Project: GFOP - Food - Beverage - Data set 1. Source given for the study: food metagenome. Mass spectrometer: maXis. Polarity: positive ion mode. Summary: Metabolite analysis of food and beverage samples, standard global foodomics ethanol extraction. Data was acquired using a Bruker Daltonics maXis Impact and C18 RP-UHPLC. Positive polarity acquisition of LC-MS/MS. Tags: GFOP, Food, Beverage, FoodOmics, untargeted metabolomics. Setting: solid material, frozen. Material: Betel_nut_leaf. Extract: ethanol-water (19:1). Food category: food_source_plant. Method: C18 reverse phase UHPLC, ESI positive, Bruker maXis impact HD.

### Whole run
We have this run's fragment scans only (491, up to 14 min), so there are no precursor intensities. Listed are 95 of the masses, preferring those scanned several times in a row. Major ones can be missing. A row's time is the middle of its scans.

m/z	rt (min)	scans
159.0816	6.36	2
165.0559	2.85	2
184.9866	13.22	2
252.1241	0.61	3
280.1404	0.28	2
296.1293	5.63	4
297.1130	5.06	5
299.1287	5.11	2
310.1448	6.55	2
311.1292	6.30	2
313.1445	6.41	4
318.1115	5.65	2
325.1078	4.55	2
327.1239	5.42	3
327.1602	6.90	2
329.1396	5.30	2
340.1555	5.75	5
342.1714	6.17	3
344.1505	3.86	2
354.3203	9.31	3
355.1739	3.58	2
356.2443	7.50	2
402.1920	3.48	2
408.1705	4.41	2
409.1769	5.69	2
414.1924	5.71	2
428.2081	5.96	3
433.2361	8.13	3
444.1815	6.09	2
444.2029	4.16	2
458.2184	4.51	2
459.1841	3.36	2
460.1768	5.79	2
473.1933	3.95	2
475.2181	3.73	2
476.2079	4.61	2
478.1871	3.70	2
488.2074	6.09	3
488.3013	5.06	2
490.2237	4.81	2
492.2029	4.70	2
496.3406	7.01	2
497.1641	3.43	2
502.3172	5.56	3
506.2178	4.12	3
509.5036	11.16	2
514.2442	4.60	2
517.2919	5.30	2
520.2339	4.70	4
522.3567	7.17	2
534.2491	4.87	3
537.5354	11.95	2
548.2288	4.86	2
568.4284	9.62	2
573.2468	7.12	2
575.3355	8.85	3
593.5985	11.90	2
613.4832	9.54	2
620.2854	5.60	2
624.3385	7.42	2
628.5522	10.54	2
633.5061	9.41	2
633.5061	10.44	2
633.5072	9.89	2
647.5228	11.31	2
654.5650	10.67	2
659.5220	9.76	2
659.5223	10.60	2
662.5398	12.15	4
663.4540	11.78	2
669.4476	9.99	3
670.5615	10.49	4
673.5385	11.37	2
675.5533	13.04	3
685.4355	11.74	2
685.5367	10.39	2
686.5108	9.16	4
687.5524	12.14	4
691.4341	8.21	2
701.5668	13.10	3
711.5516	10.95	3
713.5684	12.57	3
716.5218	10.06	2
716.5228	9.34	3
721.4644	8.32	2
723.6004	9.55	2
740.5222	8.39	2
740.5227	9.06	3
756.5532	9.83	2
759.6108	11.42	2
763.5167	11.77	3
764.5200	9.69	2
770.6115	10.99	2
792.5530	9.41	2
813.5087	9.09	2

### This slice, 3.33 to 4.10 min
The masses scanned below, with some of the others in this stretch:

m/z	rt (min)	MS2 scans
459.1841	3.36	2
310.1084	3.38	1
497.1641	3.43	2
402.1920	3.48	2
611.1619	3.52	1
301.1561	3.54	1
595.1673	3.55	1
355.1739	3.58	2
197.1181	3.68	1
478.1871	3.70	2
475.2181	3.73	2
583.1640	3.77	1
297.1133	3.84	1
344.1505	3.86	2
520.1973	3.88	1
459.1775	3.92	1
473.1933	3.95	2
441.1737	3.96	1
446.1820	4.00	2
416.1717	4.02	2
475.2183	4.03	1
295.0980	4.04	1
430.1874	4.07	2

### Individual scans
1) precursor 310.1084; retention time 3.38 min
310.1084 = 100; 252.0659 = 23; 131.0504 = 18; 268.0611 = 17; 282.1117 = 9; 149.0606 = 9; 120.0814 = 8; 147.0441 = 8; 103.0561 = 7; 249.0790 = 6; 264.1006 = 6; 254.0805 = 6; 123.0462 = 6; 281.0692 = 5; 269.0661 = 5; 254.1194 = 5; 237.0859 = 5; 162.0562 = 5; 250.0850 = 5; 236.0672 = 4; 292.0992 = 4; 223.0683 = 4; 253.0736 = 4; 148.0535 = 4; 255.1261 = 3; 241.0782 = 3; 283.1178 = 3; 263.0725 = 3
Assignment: Ion C18H16NO4+, likely [M+H]+ of C18H15NO4; structure open.
Annotated peaks:
- 103.0561 = C8H7+
- 120.0814 = C8H10N+ loss of C10H6O4
- 123.0462 = C7H7O2+ loss of C11H9NO2
- 131.0504 = C9H7O+ loss of C9H9NO3
- 147.0441 = C9H7O2+ loss of C9H9NO2
- 149.0606 = C9H9O2+ loss of C9H7NO2
- 162.0562 = C9H8NO2+ loss of C9H8O2
- 252.0659 = C15H10NO3+ loss of C3H6O
- 254.1194 = C16H16NO2+ loss of C2O2
- 263.0725 = C17H11O3+ loss of CH5NO
- 268.0611 = C15H10NO4+ loss of C3H6
- 292.0992 = C18H14NO3+ loss of H2O
- 310.1084 = C18H16NO4+ (precursor)

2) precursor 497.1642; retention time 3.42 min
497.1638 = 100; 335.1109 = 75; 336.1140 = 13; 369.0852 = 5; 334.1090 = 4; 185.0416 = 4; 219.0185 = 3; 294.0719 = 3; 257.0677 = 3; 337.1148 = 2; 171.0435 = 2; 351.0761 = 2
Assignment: [M+Na]+ of 4-Allyl-o-phenylenebis(beta-D-glucopyranoside) (C21H30O12); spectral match. C=CCc1ccc(OC2OC(CO)C(O)C(O)C2O)c(OC2OC(CO)C(O)C(O)C2O)c1 A positional isomer or stereoisomer could give the same spectrum.
Annotated peaks:
- 171.0435 = C9H8NaO2+
- 335.1109 = C15H20NaO7+ loss of C6H10O5
- 497.1638 = C21H30NaO12+ (precursor)

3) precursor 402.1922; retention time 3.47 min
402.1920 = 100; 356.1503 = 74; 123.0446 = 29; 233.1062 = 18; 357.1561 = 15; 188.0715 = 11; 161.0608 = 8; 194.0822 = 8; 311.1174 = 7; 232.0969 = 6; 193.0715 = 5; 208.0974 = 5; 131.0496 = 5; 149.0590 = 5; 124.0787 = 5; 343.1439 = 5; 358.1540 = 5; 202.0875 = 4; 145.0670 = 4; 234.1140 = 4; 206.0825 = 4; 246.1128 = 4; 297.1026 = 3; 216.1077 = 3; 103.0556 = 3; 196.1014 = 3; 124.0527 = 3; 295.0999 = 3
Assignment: Ion C22H28NO6+, likely [M+H]+ of C22H27NO6; structure open.
Annotated peaks:
- 103.0556 = C8H7+
- 123.0446 = C7H7O2+
- 131.0496 = C9H7O+
- 145.0670 = C10H9O+
- 161.0608 = C10H9O2+
- 188.0715 = C11H10NO2+
- 193.0715 = C7H13O6+
- 194.0822 = C10H12NO3+
- 202.0875 = C12H12NO2+
- 206.0825 = C11H12NO3+ loss of C11H16O3
- 208.0974 = C11H14NO3+ loss of C11H14O3
- 234.1140 = C13H16NO3+ loss of C9H12O3
- 246.1128 = C14H16NO3+ loss of C8H12O3
- 356.1503 = C20H22NO5+ loss of C2H6O
- 402.1920 = C22H28NO6+ (precursor)

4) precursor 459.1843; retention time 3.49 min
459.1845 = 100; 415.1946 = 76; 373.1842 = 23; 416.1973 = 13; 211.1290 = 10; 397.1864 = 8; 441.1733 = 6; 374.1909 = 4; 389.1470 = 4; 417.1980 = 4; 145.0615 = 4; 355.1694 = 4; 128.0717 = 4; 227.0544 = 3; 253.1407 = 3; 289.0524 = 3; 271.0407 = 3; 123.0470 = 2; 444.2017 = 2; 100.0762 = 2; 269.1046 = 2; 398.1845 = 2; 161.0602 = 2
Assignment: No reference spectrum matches. Formula candidates: C23H25F2N4O4+, score 0.30. Mass differences fit CO2 to 415.1946, C3H2O3 to 373.1842.

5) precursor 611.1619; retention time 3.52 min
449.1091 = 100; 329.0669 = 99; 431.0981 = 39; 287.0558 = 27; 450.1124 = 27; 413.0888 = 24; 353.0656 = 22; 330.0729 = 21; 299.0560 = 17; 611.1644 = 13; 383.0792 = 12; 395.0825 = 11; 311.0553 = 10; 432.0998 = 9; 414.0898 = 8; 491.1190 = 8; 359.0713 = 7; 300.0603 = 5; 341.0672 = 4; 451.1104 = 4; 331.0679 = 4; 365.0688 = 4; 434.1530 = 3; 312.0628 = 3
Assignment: [M+H]+ of C27H30O16; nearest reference O=c1cc(-c2ccc(O)c(O)c2)oc2c(C3OC(CO)C(O)C(O)C3OC3OC(CO)C(O)C(O)C3O)c(O)cc(O)c12, or a close isomer. Could also be Meloside L (O=c1cc(-c2ccc(O)c(O)c2)oc2cc(O)c(C3OC(CO)C(O)C(O)C3OC3OC(CO)C(O)C(O)C3O)c(O)c12).
Annotated peaks:
- 287.0558 = C15H11O6+
- 299.0560 = C16H11O6+
- 311.0553 = C17H11O6+
- 329.0669 = C17H13O7+
- 353.0656 = C19H13O7+
- 383.0792 = C20H15O8+
- 413.0888 = C21H17O9+ loss of C6H14O7
- 431.0981 = C21H19O10+ loss of C6H12O6
- 449.1091 = C21H21O11+ loss of C6H10O5
- 491.1190 = C23H23O12+ loss of C4H8O4
- 611.1644 = C27H31O16+ (precursor)

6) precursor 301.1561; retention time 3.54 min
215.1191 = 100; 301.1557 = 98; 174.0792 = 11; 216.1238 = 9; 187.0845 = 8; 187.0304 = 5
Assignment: Ion C17H21N2O3+, likely [M+H]+ of C17H20N2O3; structure open.
Annotated peaks:
- 215.1191 = C13H15N2O+ loss of C4H6O2
- 301.1557 = C17H21N2O3+ (precursor)

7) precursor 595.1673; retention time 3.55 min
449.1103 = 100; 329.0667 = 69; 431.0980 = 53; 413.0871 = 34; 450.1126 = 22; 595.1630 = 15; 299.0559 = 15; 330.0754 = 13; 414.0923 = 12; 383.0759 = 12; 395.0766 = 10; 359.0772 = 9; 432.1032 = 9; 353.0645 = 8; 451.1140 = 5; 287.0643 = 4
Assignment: Ion formula C27H31O15+; adduct and structure open. Class: Flavonoids.
Annotated peaks:
- 287.0643 = C8H15O11+
- 299.0559 = C16H11O6+
- 329.0667 = C17H13O7+
- 359.0772 = C18H15O8+
- 413.0871 = C21H17O9+ loss of C6H14O6
- 431.0980 = C21H19O10+ loss of C6H12O5
- 449.1103 = C21H21O11+ loss of C6H10O4

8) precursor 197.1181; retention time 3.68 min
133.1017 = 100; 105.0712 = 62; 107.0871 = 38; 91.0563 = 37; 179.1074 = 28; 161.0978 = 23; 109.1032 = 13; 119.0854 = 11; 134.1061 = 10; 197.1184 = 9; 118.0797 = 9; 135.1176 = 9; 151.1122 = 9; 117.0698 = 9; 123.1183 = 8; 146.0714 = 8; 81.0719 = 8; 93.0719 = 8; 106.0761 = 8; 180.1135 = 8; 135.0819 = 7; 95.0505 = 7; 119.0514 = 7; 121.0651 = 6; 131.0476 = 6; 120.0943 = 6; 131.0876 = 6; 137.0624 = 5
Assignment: Level 2: Loliolide | C11H16O3 | [M+H]+ | C1C(O)CC2(C)OC(=O)C=C2C1(C)C. (Organoheterocyclic compounds / Benzofurans).
Annotated peaks:
- 81.0719 = C6H9+ loss of C5H8O3
- 91.0563 = C7H7+ loss of C4H10O3
- 93.0719 = C7H9+ loss of C4H8O3
- 95.0505 = C6H7O+ loss of C5H10O2
- 105.0712 = C8H9+ loss of C3H8O3
- 107.0871 = C8H11+ loss of C3H6O3
- 109.1032 = C8H13+ loss of C3H4O3
- 117.0698 = C9H9+
- 119.0854 = C9H11+ loss of C2H6O3
- 121.0651 = C8H9O+ loss of C3H8O2
- 123.1183 = C9H15+ loss of C2H2O3
- 131.0876 = C10H11+
- 133.1017 = C10H13+ loss of CH2O2 + H2O
- 135.0819 = C9H11O+ loss of C2H6O2
- 135.1176 = C10H15+ loss of CH2O3
- 151.1122 = C10H15O+ loss of CH2O2
- 161.0978 = C11H13O+ loss of 2 H2O
- 179.1074 = C11H15O2+ loss of H2O
- 197.1184 = C11H17O3+ (precursor)

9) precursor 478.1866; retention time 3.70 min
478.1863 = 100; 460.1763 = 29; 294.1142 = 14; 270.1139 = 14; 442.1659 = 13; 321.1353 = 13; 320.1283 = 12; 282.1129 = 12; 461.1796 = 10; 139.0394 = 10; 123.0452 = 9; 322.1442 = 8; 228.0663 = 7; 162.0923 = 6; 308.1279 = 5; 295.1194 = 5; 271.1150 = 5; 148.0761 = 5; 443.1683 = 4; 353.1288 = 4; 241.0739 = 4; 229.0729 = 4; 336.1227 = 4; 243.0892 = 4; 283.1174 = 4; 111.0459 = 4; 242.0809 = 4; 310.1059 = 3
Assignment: Ion C27H28NO7+, likely [M+H]+ of C27H27NO7; structure open.
Annotated peaks:
- 111.0459 = C6H7O2+
- 123.0452 = C7H7O2+
- 139.0394 = C7H7O3+
- 148.0761 = C9H10NO+
- 162.0923 = C10H12NO+
- 228.0663 = C13H10NO3+
- 229.0729 = C10H13O6+
- 241.0739 = C11H13O6+
- 243.0892 = C11H15O6+
- 270.1139 = C16H16NO3+
- 294.1142 = C18H16NO3+ loss of C9H12O4
- 321.1353 = C17H21O6+ loss of C10H7NO
- 442.1659 = C27H24NO5+ loss of 2 H2O
- 460.1763 = C27H26NO6+ loss of H2O
- 478.1863 = C27H28NO7+ (precursor)

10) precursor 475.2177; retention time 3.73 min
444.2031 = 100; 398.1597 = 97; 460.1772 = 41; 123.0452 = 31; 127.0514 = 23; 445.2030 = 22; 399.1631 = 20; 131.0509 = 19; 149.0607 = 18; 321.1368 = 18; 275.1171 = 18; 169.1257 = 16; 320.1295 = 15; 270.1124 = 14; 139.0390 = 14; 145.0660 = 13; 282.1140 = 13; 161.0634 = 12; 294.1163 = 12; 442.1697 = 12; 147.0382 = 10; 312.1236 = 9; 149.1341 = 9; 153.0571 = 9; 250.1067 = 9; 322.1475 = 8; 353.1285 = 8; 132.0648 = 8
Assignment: Best ion formula, uncertain: C22H35O11+. This scan alone may not settle the call.
Annotated peaks:
- 123.0452 = C7H7O2+
- 131.0509 = C9H7O+
- 139.0390 = C7H7O3+
- 145.0660 = C10H9O+
- 149.0607 = C9H9O2+
- 149.1341 = C11H17+
- 153.0571 = C8H9O3+
- 275.1171 = C12H19O7+

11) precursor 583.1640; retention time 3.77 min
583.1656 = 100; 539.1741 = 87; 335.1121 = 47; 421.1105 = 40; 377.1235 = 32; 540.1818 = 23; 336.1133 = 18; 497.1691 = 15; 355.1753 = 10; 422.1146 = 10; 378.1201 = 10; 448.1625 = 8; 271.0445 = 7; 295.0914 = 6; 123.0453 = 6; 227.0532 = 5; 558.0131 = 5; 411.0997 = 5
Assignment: Ion C24H32NaO15+, likely [M+Na]+ of C24H32O15; structure open.
Annotated peaks:
- 123.0453 = C7H7O2+
- 271.0445 = C9H12NaO8+
- 335.1121 = C15H20NaO7+
- 411.0997 = C18H19O11+ loss of C6H13NaO4
- 421.1105 = C18H22NaO10+ loss of C6H10O5
- 539.1741 = C23H32NaO13+ loss of CO2
- 583.1656 = C24H32NaO15+ (precursor)

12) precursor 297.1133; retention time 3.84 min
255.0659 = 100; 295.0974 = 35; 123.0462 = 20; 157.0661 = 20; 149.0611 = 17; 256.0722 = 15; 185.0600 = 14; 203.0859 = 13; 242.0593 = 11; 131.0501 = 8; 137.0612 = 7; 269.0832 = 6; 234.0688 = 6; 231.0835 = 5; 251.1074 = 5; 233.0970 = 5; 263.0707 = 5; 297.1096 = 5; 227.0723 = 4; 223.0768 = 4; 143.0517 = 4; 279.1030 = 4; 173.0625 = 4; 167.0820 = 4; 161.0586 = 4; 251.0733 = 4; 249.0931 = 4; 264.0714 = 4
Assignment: Ion formula C18H17O4+; adduct and structure open.
Annotated peaks:
- 123.0462 = C7H7O2+ loss of C11H10O2
- 131.0501 = C9H7O+ loss of C9H10O3
- 137.0612 = C8H9O2+ loss of C10H8O2
- 149.0611 = C9H9O2+ loss of C9H8O2
- 157.0661 = C11H9O+ loss of C7H8O3
- 185.0600 = C12H9O2+ loss of C6H8O2
- 203.0859 = C16H11+ loss of C2H6O4
- 223.0768 = C15H11O2+ loss of C3H6O2
- 227.0723 = C14H11O3+ loss of C4H6O
- 231.0835 = C17H11O+
- 233.0970 = C17H13O+ loss of CH2O2 + H2O
- 251.1074 = C17H15O2+ loss of CH2O2
- 255.0659 = C15H11O4+ loss of C3H6
- 263.0707 = C17H11O3+
- 269.0832 = C16H13O4+ loss of C2H4

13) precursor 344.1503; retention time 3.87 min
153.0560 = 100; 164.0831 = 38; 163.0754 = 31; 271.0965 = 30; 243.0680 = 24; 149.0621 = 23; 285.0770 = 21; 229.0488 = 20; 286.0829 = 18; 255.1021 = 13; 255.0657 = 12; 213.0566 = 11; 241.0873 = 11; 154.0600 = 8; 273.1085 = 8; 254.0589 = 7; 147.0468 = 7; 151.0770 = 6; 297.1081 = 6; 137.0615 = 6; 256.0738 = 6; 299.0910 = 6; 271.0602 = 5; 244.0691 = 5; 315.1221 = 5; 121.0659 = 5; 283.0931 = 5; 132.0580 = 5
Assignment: Best ion formula, uncertain: C19H22NO5+.
Annotated peaks:
- 121.0659 = C8H9O+
- 137.0615 = C8H9O2+
- 147.0468 = C9H7O2+ loss of C10H15NO3
- 149.0621 = C9H9O2+ loss of C10H13NO3
- 151.0770 = C9H11O2+ loss of C10H11NO3
- 153.0560 = C8H9O3+ loss of C11H13NO2
- 163.0754 = C10H11O2+ loss of C9H11NO3
- 213.0566 = C13H9O3+ loss of C6H13NO2
- 241.0873 = C15H13O3+ loss of C4H9NO2
- 243.0680 = C14H11O4+ loss of C5H11NO
- 255.0657 = C15H11O4+ loss of C4H11NO
- 255.1021 = C16H15O3+ loss of C3H7NO2
- 271.0602 = C15H11O5+ loss of C4H11N
- 271.0965 = C16H15O4+ loss of C3H7NO
- 285.0770 = C16H13O5+ loss of C3H9N

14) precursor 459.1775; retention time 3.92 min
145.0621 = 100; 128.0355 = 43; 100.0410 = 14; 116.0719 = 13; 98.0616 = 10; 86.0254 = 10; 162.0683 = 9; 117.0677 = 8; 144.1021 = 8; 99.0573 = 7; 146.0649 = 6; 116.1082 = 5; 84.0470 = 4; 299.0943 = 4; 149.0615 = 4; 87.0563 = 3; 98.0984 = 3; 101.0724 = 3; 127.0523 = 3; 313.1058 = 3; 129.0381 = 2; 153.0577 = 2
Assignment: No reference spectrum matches. Formula candidates: C23H27N2O8+, score 0.13. Low-mass fragments fit 128.0355 C5H6NO3+, 116.0719 C5H10NO2+, 100.0410 C4H6NO2+, 99.0573 C4H7N2O+, 86.0254 C3H4NO2+.

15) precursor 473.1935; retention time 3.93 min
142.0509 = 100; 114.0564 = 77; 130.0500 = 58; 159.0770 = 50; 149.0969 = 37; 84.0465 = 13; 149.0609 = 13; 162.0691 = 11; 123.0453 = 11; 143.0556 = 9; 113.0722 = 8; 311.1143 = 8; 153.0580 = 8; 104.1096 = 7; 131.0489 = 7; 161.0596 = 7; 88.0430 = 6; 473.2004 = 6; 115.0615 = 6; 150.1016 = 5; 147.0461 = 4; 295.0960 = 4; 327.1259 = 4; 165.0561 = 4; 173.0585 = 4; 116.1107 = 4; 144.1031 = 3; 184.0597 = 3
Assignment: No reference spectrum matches. Formula: undetermined. Low-mass fragments fit 114.0564 C5H8NO2+, 113.0722 C5H9N2O+, 84.0465 C4H6NO+.

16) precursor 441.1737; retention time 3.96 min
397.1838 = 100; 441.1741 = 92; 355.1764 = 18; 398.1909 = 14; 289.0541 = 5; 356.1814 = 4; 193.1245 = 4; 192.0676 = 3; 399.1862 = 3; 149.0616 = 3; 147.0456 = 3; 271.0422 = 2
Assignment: Ion C19H30NaO10+, likely [M+Na]+ of C19H30O10; structure open.
Annotated peaks:
- 289.0541 = C9H14NaO9+ loss of C10H16O
- 355.1764 = C16H28NaO7+ loss of C3H2O3
- 397.1838 = C18H30NaO8+ loss of CO2
- 441.1741 = C19H30NaO10+ (precursor)

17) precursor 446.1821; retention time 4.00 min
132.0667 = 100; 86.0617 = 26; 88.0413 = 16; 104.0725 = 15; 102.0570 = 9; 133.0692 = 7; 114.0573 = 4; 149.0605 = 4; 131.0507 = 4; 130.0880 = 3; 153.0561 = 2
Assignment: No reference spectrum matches. Formula: undetermined. Low-mass fragments fit 132.0667 C5H10NO3+, 104.0725 C4H10NO2+, 102.0570 C4H8NO2+, 88.0413 C3H6NO2+, 86.0617 C4H8NO+.

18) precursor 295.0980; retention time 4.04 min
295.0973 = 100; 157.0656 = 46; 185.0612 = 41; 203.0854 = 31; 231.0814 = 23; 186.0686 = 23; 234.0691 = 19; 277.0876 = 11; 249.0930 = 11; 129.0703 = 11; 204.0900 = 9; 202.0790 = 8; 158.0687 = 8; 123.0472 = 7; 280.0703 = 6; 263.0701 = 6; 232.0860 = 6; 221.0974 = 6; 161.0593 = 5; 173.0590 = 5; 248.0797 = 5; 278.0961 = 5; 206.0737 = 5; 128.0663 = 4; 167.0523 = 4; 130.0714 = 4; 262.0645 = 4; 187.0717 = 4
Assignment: Ion C18H15O4+, likely [M+H]+ of C18H14O4; structure open.
Annotated peaks:
- 129.0703 = C10H9+ loss of C8H6O4
- 157.0656 = C11H9O+ loss of C7H6O3
- 185.0612 = C12H9O2+ loss of C6H6O2
- 221.0974 = C16H13O+ loss of C2H2O3
- 231.0814 = C17H11O+ loss of CH2O2 + H2O
- 249.0930 = C17H13O2+ loss of CH2O2
- 277.0876 = C18H13O3+ loss of H2O
- 295.0973 = C18H15O4+ (precursor)
Structure candidates for C18H14O4 [M+H]+, most likely first:
- 6% Oc1ccc(C=Cc2cc(O)c3c(O)cccc3c2)cc1O (in silico)
- 4% Oc1ccc(C=Cc2cc(O)c(O)c3ccccc23)cc1O (in silico)
- 90% other

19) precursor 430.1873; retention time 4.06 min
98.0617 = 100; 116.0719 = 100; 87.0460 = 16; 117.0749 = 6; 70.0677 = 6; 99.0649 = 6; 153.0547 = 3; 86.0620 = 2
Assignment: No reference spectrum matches. Formula candidates: C18H33NNaO7S+, score 0.11. Low-mass fragments fit 116.0719 C5H10NO2+, 87.0460 C4H7O2+.

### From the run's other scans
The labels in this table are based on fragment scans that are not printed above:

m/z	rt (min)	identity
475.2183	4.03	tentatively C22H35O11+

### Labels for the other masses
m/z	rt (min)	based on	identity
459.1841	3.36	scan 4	no label
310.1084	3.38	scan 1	probably C18H15NO4 [M+H]+
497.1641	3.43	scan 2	putatively 4-Allyl-o-phenylenebis(beta-D-glucopyranoside) or an isomer, C21H30O12 [M+Na]+
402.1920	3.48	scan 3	probably C22H27NO6 [M+H]+
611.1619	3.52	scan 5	tentatively O=c1cc(-c2ccc(O)c(O)c2)oc2c(C3OC(CO)C(O)C(O)C3OC3OC(CO)C(O)C(O)C3O)c(O)cc(O)c12 or an isomer, C27H30O16 [M+H]+
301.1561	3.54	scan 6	probably C17H20N2O3 [M+H]+
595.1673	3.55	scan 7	C27H31O15+
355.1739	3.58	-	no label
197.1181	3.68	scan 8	putatively Loliolide, C11H16O3 [M+H]+
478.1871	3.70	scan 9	probably C27H27NO7 [M+H]+
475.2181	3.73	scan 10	tentatively C22H35O11+
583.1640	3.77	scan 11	probably C24H32O15 [M+Na]+
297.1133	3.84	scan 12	C18H17O4+
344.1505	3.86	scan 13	tentatively C19H22NO5+
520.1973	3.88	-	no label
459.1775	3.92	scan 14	no label
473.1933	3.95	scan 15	no label
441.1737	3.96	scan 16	probably C19H30O10 [M+Na]+
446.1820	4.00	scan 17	no label
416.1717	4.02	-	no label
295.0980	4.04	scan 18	probably C18H14O4 [M+H]+
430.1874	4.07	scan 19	no label